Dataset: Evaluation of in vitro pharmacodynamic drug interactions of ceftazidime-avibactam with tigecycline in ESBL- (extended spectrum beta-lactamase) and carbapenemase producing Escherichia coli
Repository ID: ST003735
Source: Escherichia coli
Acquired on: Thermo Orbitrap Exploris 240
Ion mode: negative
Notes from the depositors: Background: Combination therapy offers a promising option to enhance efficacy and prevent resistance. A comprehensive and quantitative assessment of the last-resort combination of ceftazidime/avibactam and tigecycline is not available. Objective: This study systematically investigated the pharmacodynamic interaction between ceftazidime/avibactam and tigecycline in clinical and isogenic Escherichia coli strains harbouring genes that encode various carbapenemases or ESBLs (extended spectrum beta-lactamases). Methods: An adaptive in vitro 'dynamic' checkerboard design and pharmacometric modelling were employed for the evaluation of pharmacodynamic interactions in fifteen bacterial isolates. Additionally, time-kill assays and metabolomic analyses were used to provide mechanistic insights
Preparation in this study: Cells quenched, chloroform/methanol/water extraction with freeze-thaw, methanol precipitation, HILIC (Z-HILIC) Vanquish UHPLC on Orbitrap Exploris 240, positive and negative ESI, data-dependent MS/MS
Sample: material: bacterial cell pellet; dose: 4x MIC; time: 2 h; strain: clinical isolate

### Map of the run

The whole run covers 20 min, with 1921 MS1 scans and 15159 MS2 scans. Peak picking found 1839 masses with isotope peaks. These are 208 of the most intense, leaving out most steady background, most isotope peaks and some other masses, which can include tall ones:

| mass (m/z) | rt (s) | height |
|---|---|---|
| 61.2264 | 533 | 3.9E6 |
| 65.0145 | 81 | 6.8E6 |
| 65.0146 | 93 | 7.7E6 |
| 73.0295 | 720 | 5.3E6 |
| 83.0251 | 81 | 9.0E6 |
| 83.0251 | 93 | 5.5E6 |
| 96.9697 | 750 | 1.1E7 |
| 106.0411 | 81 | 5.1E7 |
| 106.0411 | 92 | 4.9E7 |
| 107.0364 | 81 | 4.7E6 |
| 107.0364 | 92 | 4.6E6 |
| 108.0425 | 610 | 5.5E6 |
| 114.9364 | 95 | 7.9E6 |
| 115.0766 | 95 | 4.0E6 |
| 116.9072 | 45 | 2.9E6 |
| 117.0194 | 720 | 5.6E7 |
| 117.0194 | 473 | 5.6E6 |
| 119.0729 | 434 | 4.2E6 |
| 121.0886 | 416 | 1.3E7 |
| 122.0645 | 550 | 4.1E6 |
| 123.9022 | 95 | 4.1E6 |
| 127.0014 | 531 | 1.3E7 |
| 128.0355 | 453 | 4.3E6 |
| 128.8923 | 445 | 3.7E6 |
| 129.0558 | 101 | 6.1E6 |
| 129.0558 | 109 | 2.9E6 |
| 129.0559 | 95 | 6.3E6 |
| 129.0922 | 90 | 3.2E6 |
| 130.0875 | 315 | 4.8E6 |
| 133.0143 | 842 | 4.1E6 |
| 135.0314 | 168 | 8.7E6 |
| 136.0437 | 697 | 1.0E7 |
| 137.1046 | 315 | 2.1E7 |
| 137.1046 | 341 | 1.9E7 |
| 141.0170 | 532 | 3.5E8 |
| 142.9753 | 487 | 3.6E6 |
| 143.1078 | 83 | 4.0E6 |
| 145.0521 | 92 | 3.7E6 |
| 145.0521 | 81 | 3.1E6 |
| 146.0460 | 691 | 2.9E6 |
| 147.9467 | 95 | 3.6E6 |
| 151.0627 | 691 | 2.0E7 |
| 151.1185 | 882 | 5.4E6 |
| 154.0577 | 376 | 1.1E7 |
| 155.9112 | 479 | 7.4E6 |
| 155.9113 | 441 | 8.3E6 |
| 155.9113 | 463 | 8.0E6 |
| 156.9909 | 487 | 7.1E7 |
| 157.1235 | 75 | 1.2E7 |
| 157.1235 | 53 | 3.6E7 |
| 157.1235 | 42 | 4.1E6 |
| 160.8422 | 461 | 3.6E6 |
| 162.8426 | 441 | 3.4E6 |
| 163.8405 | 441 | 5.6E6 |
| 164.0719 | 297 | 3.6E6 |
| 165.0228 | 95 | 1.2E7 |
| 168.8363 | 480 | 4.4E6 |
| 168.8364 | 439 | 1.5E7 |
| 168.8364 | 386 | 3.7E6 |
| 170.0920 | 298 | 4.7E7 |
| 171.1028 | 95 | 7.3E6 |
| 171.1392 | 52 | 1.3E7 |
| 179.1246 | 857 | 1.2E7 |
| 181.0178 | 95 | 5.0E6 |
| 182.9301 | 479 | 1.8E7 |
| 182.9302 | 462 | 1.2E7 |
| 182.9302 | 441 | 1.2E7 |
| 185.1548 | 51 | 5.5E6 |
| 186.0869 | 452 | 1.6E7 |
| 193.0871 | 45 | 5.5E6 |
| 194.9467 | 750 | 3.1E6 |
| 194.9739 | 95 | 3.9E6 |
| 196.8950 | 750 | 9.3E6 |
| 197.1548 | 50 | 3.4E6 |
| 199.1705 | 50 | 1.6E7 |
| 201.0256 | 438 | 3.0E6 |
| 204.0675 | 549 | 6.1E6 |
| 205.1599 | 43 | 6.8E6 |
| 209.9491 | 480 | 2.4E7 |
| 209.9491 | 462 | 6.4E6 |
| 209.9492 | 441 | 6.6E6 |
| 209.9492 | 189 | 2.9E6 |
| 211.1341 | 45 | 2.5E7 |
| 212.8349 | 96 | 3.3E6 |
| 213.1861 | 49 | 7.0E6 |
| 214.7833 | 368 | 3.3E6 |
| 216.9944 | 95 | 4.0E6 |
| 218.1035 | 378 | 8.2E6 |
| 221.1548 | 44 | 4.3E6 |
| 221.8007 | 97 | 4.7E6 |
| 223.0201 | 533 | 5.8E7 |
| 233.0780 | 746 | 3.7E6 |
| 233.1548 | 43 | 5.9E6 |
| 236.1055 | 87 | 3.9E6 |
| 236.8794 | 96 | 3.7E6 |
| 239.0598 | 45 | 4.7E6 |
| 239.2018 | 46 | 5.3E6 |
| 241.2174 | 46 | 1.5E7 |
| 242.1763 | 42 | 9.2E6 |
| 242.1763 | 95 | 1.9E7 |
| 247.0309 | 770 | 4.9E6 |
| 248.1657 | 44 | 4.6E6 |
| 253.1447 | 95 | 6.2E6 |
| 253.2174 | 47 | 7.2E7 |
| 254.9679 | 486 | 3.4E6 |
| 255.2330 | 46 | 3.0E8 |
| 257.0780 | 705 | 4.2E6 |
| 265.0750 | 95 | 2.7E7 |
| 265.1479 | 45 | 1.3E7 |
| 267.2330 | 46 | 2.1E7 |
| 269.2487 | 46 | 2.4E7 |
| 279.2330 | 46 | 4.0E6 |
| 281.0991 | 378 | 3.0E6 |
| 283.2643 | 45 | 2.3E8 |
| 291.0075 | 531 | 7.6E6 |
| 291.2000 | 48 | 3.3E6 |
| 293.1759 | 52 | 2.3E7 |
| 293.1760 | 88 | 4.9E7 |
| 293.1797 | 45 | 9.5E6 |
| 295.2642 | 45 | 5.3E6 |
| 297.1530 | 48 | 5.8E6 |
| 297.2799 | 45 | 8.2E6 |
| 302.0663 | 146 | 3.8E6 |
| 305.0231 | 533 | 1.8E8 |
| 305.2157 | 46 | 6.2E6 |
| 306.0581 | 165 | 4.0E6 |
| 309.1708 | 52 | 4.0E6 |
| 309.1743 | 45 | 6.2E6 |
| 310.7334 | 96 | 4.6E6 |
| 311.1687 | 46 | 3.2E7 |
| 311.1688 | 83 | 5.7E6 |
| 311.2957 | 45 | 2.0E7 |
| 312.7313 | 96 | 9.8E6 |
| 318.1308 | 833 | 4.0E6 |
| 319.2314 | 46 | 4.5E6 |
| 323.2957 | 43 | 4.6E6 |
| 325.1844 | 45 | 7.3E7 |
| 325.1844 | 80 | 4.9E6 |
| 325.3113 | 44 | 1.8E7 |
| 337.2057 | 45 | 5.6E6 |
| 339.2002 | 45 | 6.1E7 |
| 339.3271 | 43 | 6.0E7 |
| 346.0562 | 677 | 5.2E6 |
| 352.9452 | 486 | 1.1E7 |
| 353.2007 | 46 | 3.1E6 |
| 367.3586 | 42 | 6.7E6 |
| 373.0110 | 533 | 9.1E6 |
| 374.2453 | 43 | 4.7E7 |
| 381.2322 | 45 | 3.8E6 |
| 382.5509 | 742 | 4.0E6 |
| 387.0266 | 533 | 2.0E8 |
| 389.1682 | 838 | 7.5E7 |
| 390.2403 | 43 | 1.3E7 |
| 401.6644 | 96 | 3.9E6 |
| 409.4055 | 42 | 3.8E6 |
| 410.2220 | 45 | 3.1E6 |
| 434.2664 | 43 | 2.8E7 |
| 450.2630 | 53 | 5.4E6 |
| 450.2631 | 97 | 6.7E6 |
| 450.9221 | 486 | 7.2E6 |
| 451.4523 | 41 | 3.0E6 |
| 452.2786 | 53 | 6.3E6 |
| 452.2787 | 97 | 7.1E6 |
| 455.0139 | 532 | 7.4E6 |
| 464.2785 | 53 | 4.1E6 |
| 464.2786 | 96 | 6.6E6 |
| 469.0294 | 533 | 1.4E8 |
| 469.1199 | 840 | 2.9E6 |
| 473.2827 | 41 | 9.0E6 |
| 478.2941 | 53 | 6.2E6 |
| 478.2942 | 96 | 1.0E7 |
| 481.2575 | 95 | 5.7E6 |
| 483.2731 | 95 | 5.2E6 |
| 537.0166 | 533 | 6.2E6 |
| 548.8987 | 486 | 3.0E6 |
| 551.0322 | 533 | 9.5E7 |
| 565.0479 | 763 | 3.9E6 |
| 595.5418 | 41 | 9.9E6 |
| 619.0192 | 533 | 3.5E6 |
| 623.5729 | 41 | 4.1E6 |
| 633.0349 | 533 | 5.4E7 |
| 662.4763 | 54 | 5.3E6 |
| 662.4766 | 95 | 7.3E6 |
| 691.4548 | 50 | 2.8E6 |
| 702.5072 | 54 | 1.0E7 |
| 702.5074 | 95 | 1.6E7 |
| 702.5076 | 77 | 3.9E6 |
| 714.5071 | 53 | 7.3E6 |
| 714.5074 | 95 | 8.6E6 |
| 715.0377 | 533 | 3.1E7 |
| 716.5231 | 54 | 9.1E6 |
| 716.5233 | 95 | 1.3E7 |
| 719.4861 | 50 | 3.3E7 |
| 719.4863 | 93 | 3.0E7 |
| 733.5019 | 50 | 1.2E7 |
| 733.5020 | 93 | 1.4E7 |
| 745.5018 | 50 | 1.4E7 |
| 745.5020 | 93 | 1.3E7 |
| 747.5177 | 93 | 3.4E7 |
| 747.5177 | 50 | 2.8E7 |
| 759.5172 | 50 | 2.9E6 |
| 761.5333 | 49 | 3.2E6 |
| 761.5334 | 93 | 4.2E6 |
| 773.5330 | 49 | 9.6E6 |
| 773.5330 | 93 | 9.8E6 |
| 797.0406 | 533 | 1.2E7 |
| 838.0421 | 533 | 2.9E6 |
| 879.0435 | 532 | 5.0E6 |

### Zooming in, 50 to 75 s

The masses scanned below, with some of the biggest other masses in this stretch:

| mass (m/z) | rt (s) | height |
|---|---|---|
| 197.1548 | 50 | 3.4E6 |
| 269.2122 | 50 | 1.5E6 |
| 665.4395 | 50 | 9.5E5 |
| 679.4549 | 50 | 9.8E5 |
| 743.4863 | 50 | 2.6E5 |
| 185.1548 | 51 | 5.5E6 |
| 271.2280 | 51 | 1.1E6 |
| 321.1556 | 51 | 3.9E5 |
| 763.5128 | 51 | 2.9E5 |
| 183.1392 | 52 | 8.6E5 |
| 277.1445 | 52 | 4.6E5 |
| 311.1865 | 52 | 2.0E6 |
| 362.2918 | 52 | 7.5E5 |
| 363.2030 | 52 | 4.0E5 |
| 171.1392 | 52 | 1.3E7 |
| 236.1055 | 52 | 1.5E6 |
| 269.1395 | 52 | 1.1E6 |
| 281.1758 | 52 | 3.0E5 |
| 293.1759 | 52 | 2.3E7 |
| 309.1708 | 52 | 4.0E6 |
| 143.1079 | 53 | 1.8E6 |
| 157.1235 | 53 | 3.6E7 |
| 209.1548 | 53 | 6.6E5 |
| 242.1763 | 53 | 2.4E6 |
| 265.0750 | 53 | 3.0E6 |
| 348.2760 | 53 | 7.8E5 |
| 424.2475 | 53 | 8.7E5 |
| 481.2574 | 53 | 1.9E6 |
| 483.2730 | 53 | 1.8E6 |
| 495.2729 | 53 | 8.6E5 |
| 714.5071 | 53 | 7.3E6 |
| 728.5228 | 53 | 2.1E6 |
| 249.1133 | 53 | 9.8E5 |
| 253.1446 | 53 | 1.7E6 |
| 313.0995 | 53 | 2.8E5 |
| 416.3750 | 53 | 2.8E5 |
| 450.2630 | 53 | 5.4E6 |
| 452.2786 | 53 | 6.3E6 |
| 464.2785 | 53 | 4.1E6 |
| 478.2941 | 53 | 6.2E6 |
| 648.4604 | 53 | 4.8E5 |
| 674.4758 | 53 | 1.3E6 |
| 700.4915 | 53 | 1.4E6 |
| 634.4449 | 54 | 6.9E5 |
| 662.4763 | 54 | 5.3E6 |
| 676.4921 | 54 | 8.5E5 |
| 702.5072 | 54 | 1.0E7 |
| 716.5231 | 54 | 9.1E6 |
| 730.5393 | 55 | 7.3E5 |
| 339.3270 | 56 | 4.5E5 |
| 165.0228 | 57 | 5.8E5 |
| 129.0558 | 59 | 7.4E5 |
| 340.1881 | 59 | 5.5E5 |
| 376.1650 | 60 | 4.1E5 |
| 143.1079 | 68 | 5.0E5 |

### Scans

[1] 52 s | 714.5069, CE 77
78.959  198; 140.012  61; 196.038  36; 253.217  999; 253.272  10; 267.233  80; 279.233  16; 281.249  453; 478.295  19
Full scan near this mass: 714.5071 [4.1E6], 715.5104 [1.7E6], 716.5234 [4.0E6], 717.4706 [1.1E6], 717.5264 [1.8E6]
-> Lipid: PE 16:1_18:1 (C39H74NO8P, [M-H]-). Chain lengths come from the fragments; sn-positions and double-bond positions are open.
Annotated peaks:
78.959 O3P-
140.012 C2H7NO4P-
253.217 C16H29O2-
267.233 C17H31O2-
281.249 C18H33O2-

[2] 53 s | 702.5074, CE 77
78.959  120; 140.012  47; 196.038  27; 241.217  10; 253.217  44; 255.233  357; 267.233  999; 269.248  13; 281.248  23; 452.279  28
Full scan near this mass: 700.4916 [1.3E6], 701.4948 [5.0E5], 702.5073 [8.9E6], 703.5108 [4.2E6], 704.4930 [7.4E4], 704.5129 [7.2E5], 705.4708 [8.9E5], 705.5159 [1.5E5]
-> Level 3: PE 16:0_17:1 | C38H74NO8P | [M-H]-. Chain lengths come from the fragments; sn-positions and double-bond positions are open.
Annotated peaks:
78.959 O3P-
140.012 C2H7NO4P-
253.217 C16H29O2-
255.233 C16H31O2-
267.233 C17H31O2-

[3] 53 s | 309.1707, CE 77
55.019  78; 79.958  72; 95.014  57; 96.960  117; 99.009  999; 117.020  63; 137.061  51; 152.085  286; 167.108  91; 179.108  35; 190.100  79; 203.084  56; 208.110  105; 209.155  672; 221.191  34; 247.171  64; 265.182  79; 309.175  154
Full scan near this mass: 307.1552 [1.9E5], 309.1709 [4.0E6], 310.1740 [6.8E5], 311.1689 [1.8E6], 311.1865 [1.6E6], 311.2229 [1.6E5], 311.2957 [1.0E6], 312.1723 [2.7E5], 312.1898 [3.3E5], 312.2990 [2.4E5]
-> Composition C17H25O5-; not identified further.
Annotated peaks:
55.019 C3H3O-
95.014 C5H3O2-
99.009 C4H3O3-
117.020 C4H5O4-
137.061 C8H9O2-
152.085 C9H12O2-•
167.108 C10H15O2-
208.110 C12H16O3-•
209.155 C13H21O2-
247.171 C16H23O2- (loss of CH2O3)
309.175 C17H25O5- (precursor)

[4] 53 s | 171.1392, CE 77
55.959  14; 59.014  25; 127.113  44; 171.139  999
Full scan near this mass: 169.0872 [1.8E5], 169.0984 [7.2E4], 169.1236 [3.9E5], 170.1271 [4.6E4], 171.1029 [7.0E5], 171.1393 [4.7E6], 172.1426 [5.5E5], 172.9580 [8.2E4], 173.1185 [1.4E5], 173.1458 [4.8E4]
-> Likely formula C10H20O2 ([M-H]-, ion C10H19O2-).
Annotated peaks:
59.014 C2H3O2-
127.113 C8H15O- (loss of C2H4O)
171.139 C10H19O2- (precursor)
Candidates for C10H20O2 [M-H]-, with the chance of each:
CCCCCC(CC)OC(C)=O (0.11)
not listed (0.89)

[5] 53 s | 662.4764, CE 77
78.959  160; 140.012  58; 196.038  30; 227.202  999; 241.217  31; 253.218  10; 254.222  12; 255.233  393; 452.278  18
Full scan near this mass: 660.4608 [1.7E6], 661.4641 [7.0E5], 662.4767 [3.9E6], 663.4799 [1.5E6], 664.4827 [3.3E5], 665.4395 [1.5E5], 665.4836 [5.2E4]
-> PE 14:0_16:0, C35H70NO8P, [M-H]-; phosphatidylethanolamine by its class-specific fragments. Branching and the place of the chain on the backbone are not determined.
Annotated peaks:
78.959 O3P-
140.012 C2H7NO4P-
227.202 C14H27O2-
255.233 C16H31O2-

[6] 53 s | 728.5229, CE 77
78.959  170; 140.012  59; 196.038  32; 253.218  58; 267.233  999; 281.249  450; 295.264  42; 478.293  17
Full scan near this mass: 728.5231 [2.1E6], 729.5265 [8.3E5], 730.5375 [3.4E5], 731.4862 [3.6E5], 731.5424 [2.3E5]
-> PE 17:1_18:1, C40H76NO8P, [M-H]-; phosphatidylethanolamine by its class-specific fragments. Double-bond positions are not determined.
Annotated peaks:
78.959 O3P-
140.012 C2H7NO4P-
253.218 C16H29O2-
267.233 C17H31O2-
281.249 C18H33O2-
295.264 C19H35O2-

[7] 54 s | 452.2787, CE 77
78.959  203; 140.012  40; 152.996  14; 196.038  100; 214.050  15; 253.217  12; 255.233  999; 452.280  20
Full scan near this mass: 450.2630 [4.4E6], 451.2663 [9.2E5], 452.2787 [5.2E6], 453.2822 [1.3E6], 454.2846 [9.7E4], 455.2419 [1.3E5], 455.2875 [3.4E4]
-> LPE 16:0, C21H44NO7P, [M-H]-; lysophosphatidylethanolamine by its class-specific fragments.
Annotated peaks:
78.959 O3P-
196.038 C5H11NO5P-
255.233 C16H31O2-
452.280 C21H43NO7P- (precursor)

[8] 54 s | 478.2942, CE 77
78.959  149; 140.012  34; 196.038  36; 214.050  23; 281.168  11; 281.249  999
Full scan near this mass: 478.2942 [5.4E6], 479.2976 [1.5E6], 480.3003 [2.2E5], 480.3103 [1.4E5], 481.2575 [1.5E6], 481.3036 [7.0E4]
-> lysophosphatidylethanolamine; LPE 18:1; C23H46NO7P; [M-H]-.
Annotated peaks:
78.959 O3P-
281.249 C18H33O2-

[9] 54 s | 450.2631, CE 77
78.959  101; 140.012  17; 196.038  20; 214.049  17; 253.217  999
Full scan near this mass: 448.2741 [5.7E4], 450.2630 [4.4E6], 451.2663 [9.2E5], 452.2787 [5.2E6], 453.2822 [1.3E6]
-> lysophosphatidylethanolamine; LPE 16:1; C21H42NO7P; [M-H]-. The chain is known only by its carbons and double bonds.
Annotated peaks:
78.959 O3P-
253.217 C16H29O2-

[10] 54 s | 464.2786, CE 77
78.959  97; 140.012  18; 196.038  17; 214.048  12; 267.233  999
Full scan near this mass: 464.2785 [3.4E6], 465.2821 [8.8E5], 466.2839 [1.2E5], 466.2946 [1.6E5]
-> Level 3: LPE 17:1 | C22H44NO7P | [M-H]-. Double-bond position and branching are not determined.
Annotated peaks:
78.959 O3P-
267.233 C17H31O2-

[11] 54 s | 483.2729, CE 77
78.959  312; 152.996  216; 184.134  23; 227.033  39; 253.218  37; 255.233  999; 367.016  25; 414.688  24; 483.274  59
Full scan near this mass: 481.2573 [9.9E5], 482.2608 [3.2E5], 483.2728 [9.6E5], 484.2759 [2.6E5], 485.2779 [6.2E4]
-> [M-H]- of LPG 16:0, C22H45O9P (rule-based lipid annotation).
Annotated peaks:
78.959 O3P-
152.996 C3H6O5P-
255.233 C16H31O2-
483.274 C22H44O9P- (precursor)

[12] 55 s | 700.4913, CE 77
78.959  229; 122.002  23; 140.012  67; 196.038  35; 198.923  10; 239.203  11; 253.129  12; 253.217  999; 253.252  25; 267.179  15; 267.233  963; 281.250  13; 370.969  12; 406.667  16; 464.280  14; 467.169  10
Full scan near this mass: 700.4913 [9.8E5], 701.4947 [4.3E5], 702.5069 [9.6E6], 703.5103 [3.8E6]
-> Lipid: PE 16:1_17:1 (C38H72NO8P, [M-H]-).
Annotated peaks:
78.959 O3P-
140.012 C2H7NO4P-
253.217 C16H29O2-
267.233 C17H31O2-

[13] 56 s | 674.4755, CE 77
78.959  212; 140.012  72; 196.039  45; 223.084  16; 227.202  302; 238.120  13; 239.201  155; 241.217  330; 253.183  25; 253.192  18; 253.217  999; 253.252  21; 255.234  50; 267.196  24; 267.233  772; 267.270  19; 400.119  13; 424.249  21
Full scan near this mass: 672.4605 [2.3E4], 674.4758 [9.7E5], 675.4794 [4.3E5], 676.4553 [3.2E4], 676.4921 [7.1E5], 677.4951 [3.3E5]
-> phosphatidylethanolamine; PE 31:1; C36H70NO8P; [M-H]-. Sum composition; the individual chains are not resolved.
Annotated peaks:
78.959 O3P-
140.012 C2H7NO4P-
196.039 C5H11NO5P-
227.202 C14H27O2-
239.201 C15H27O2-
241.217 C15H29O2-
253.217 C16H29O2-
255.234 C16H31O2-
267.233 C17H31O2-

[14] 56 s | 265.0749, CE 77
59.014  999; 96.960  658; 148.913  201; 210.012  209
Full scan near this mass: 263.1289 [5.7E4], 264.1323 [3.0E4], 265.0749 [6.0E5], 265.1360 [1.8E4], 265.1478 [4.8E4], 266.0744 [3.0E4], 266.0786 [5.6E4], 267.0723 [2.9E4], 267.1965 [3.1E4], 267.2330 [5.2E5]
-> Ion formula probably C10H17O6S-.
Annotated peaks:
59.014 C2H3O2-
96.960 HO4S-

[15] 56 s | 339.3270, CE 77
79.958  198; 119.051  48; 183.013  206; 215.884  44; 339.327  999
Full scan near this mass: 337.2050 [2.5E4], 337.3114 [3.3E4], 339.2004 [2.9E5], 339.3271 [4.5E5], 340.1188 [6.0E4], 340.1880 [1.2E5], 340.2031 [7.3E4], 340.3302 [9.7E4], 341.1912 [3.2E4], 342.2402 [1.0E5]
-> Ion formula probably C22H43O2-.

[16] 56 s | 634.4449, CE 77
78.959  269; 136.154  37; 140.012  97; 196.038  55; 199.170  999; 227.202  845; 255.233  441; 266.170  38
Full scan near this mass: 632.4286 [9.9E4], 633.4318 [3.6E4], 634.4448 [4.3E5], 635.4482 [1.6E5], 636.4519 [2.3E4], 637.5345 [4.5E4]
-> Fragments are those of a phosphatidylethanolamine. Mass fits PE 28:0, C33H66NO8P, as [M-H]-.
Annotated peaks:
78.959 O3P-
140.012 C2H7NO4P-
196.038 C5H11NO5P-
199.170 C12H23O2-
227.202 C14H27O2-
255.233 C16H31O2-

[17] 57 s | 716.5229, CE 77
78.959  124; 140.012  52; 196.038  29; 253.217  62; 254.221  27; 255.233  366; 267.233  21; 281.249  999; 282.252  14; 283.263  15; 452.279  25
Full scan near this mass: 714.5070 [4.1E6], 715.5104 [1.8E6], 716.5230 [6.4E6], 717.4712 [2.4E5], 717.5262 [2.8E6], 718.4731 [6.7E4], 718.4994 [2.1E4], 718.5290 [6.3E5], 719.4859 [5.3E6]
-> Level 3: PE 16:0_18:1 | C39H76NO8P | [M-H]-.
Annotated peaks:
78.959 O3P-
140.012 C2H7NO4P-
253.217 C16H29O2-
255.233 C16H31O2-
281.249 C18H33O2-

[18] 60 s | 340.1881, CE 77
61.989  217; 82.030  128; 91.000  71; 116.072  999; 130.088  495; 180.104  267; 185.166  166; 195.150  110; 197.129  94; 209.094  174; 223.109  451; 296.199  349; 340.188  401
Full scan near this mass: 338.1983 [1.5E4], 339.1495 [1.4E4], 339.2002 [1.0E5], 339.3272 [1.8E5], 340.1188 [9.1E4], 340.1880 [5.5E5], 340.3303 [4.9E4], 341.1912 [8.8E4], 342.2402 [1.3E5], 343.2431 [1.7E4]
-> Composition C16H26N3O5-; not identified further.
Annotated peaks:
82.030 C4H4NO-
116.072 C5H10NO2-
130.088 C6H12NO2-
180.104 C10H14NO2-
185.166 C10H21N2O-
195.150 C11H19N2O-
209.094 C10H13N2O3-
223.109 C11H15N2O3-
296.199 C15H26N3O3- (loss of CO2)
340.188 C16H26N3O5- (precursor)

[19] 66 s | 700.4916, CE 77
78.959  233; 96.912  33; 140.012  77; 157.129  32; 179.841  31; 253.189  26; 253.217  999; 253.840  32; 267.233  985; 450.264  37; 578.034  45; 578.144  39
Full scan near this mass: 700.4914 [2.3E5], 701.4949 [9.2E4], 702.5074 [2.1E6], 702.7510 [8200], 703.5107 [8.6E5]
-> Lipid: PE 16:1_17:1 (C38H72NO8P, [M-H]-). Chain lengths come from the fragments; sn-positions and double-bond positions are open.
Annotated peaks:
78.959 O3P-
140.012 C2H7NO4P-
253.217 C16H29O2-
267.233 C17H31O2-

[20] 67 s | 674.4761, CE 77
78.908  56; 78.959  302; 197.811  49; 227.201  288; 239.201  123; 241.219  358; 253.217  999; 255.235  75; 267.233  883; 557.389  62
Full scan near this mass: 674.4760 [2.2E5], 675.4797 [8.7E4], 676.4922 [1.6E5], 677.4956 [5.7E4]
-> Likely formula C36H70NO8P ([M-H]-, ion C36H69NO8P-). Class: Glycerophospholipids.
Annotated peaks:
78.959 O3P-
227.201 C14H27O2-
239.201 C15H27O2-
253.217 C16H29O2-
267.233 C17H31O2-

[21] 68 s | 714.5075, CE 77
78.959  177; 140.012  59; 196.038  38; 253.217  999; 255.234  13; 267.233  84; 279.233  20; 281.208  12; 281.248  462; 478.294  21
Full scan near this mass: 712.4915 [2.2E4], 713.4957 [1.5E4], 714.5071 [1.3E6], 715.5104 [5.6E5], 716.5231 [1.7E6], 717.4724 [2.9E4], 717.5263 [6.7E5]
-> Lipid: PE 16:1_18:1 (C39H74NO8P, [M-H]-).
Annotated peaks:
78.959 O3P-
140.012 C2H7NO4P-
253.217 C16H29O2-
267.233 C17H31O2-
281.248 C18H33O2-

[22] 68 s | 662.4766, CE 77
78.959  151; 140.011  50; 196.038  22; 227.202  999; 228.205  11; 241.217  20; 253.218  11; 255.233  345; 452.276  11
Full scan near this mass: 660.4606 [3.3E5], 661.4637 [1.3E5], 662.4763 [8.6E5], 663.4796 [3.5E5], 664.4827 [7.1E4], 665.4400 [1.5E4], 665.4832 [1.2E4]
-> Fragments are those of a phosphatidylethanolamine. Mass fits PE 14:0_16:0, C35H70NO8P, as [M-H]-. Branching and the place of the chain on the backbone are not determined.
Annotated peaks:
78.959 O3P-
140.011 C2H7NO4P-
227.202 C14H27O2-
255.233 C16H31O2-

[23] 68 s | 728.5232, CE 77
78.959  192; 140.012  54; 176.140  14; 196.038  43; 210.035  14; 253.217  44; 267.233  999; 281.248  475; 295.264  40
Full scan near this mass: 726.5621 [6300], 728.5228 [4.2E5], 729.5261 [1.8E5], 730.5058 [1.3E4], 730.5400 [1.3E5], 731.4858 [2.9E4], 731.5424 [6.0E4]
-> Fragments are those of a phosphatidylethanolamine. Mass fits PE 17:1_18:1, C40H76NO8P, as [M-H]-. Double-bond positions are not determined.
Annotated peaks:
78.959 O3P-
140.012 C2H7NO4P-
196.038 C5H11NO5P-
253.217 C16H29O2-
267.233 C17H31O2-
281.248 C18H33O2-
295.264 C19H35O2-

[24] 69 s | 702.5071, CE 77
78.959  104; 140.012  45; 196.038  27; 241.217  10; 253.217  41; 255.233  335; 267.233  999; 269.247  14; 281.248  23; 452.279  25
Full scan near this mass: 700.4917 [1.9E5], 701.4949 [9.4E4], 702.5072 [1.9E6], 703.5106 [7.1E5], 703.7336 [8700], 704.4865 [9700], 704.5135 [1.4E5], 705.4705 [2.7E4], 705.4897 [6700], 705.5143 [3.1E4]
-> Level 3: PE 16:0_17:1 | C38H74NO8P | [M-H]-. Chain lengths come from the fragments; sn-positions and double-bond positions are open.
Annotated peaks:
78.959 O3P-
140.012 C2H7NO4P-
253.217 C16H29O2-
255.233 C16H31O2-
267.233 C17H31O2-

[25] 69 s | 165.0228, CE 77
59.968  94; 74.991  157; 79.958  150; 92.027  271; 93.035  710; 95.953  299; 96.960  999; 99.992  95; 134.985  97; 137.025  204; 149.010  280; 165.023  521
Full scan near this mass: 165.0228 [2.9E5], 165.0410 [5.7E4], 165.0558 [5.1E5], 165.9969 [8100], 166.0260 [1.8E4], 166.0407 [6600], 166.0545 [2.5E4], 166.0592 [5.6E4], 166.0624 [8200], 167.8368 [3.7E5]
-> Composition C5H9O4S-; not identified further. This ion alone may not settle the call.
Annotated peaks:
74.991 C2H3OS- (loss of C3H6O3)
96.960 HO4S- (loss of C5H8)
165.023 C5H9O4S- (precursor)

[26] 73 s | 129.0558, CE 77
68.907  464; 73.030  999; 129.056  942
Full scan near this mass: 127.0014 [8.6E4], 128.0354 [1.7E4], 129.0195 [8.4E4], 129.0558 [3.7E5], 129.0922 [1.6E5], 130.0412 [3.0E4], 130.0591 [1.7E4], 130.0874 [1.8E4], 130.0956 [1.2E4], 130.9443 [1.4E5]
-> Likely formula C6H10O3 ([M-H]-, ion C6H9O3-). A better scan would help confirm this.
Annotated peaks:
73.030 C3H5O2- (loss of C3H4O)
129.056 C6H9O3- (precursor)
Candidates for C6H10O3 [M-H]-, with the chance of each:
2,3-dihydroxy-4-methylcyclopentan-1-one, CC1CC(=O)C(O)C1O (0.06)
4-hydroxy-2,4-dimethyloxolan-3-one, CC1OCC(C)(O)C1=O (0.03)
Propionic anhydride, CCC(=O)OC(=O)CC (0.03)
not listed (0.88)

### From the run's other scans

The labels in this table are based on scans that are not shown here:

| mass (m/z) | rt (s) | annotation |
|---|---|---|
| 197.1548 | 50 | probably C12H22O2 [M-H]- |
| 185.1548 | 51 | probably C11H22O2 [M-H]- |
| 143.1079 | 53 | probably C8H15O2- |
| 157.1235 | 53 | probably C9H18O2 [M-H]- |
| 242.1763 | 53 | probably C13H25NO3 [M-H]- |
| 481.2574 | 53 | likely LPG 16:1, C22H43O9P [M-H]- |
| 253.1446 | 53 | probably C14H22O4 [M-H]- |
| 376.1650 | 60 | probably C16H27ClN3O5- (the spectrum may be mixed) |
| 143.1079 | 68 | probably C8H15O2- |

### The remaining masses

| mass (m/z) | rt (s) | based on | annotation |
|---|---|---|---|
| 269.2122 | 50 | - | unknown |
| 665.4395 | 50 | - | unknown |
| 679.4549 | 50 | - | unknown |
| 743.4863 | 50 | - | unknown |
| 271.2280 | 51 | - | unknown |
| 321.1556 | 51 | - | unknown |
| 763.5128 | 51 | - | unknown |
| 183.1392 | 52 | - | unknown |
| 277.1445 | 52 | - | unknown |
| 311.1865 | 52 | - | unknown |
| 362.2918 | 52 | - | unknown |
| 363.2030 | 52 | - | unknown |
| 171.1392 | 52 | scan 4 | probably C10H20O2 [M-H]- |
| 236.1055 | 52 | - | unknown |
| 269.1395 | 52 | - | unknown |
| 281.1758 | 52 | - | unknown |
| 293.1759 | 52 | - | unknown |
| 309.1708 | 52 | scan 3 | C17H25O5- |
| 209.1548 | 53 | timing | probably an in-source fragment of the molecule that gives 309.1708 (C17H25O5-) |
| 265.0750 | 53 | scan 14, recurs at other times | tentatively C10H17O6S- (perhaps background, or a peak's tail) |
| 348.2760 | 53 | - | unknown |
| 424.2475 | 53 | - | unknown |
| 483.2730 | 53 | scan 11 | LPG 16:0, C22H45O9P [M-H]- |
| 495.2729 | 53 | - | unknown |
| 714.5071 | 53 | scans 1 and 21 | PE 16:1_18:1, C39H74NO8P [M-H]- |
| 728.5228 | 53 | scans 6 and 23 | PE 17:1_18:1, C40H76NO8P [M-H]- |
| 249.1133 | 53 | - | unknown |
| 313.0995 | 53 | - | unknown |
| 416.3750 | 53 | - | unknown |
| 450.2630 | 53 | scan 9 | LPE 16:1, C21H42NO7P [M-H]- |
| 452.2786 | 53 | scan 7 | LPE 16:0, C21H44NO7P [M-H]- |
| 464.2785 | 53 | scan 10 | LPE 17:1, C22H44NO7P [M-H]- |
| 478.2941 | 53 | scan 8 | LPE 18:1, C23H46NO7P [M-H]- |
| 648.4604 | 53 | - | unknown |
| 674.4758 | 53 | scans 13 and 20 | PE 31:1, C36H70NO8P [M-H]- |
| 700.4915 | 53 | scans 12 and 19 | PE 16:1_17:1, C38H72NO8P [M-H]- |
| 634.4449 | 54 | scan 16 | PE 28:0, C33H66NO8P [M-H]- |
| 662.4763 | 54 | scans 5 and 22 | PE 14:0_16:0, C35H70NO8P [M-H]- |
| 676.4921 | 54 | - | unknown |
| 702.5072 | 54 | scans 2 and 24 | PE 16:0_17:1, C38H74NO8P [M-H]- |
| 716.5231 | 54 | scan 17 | PE 16:0_18:1, C39H76NO8P [M-H]- |
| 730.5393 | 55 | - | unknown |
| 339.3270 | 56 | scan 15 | tentatively C22H43O2- |
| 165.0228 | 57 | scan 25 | probably C5H9O4S- |
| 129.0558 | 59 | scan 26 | probably C6H10O3 [M-H]- |
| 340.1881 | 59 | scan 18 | C16H26N3O5- |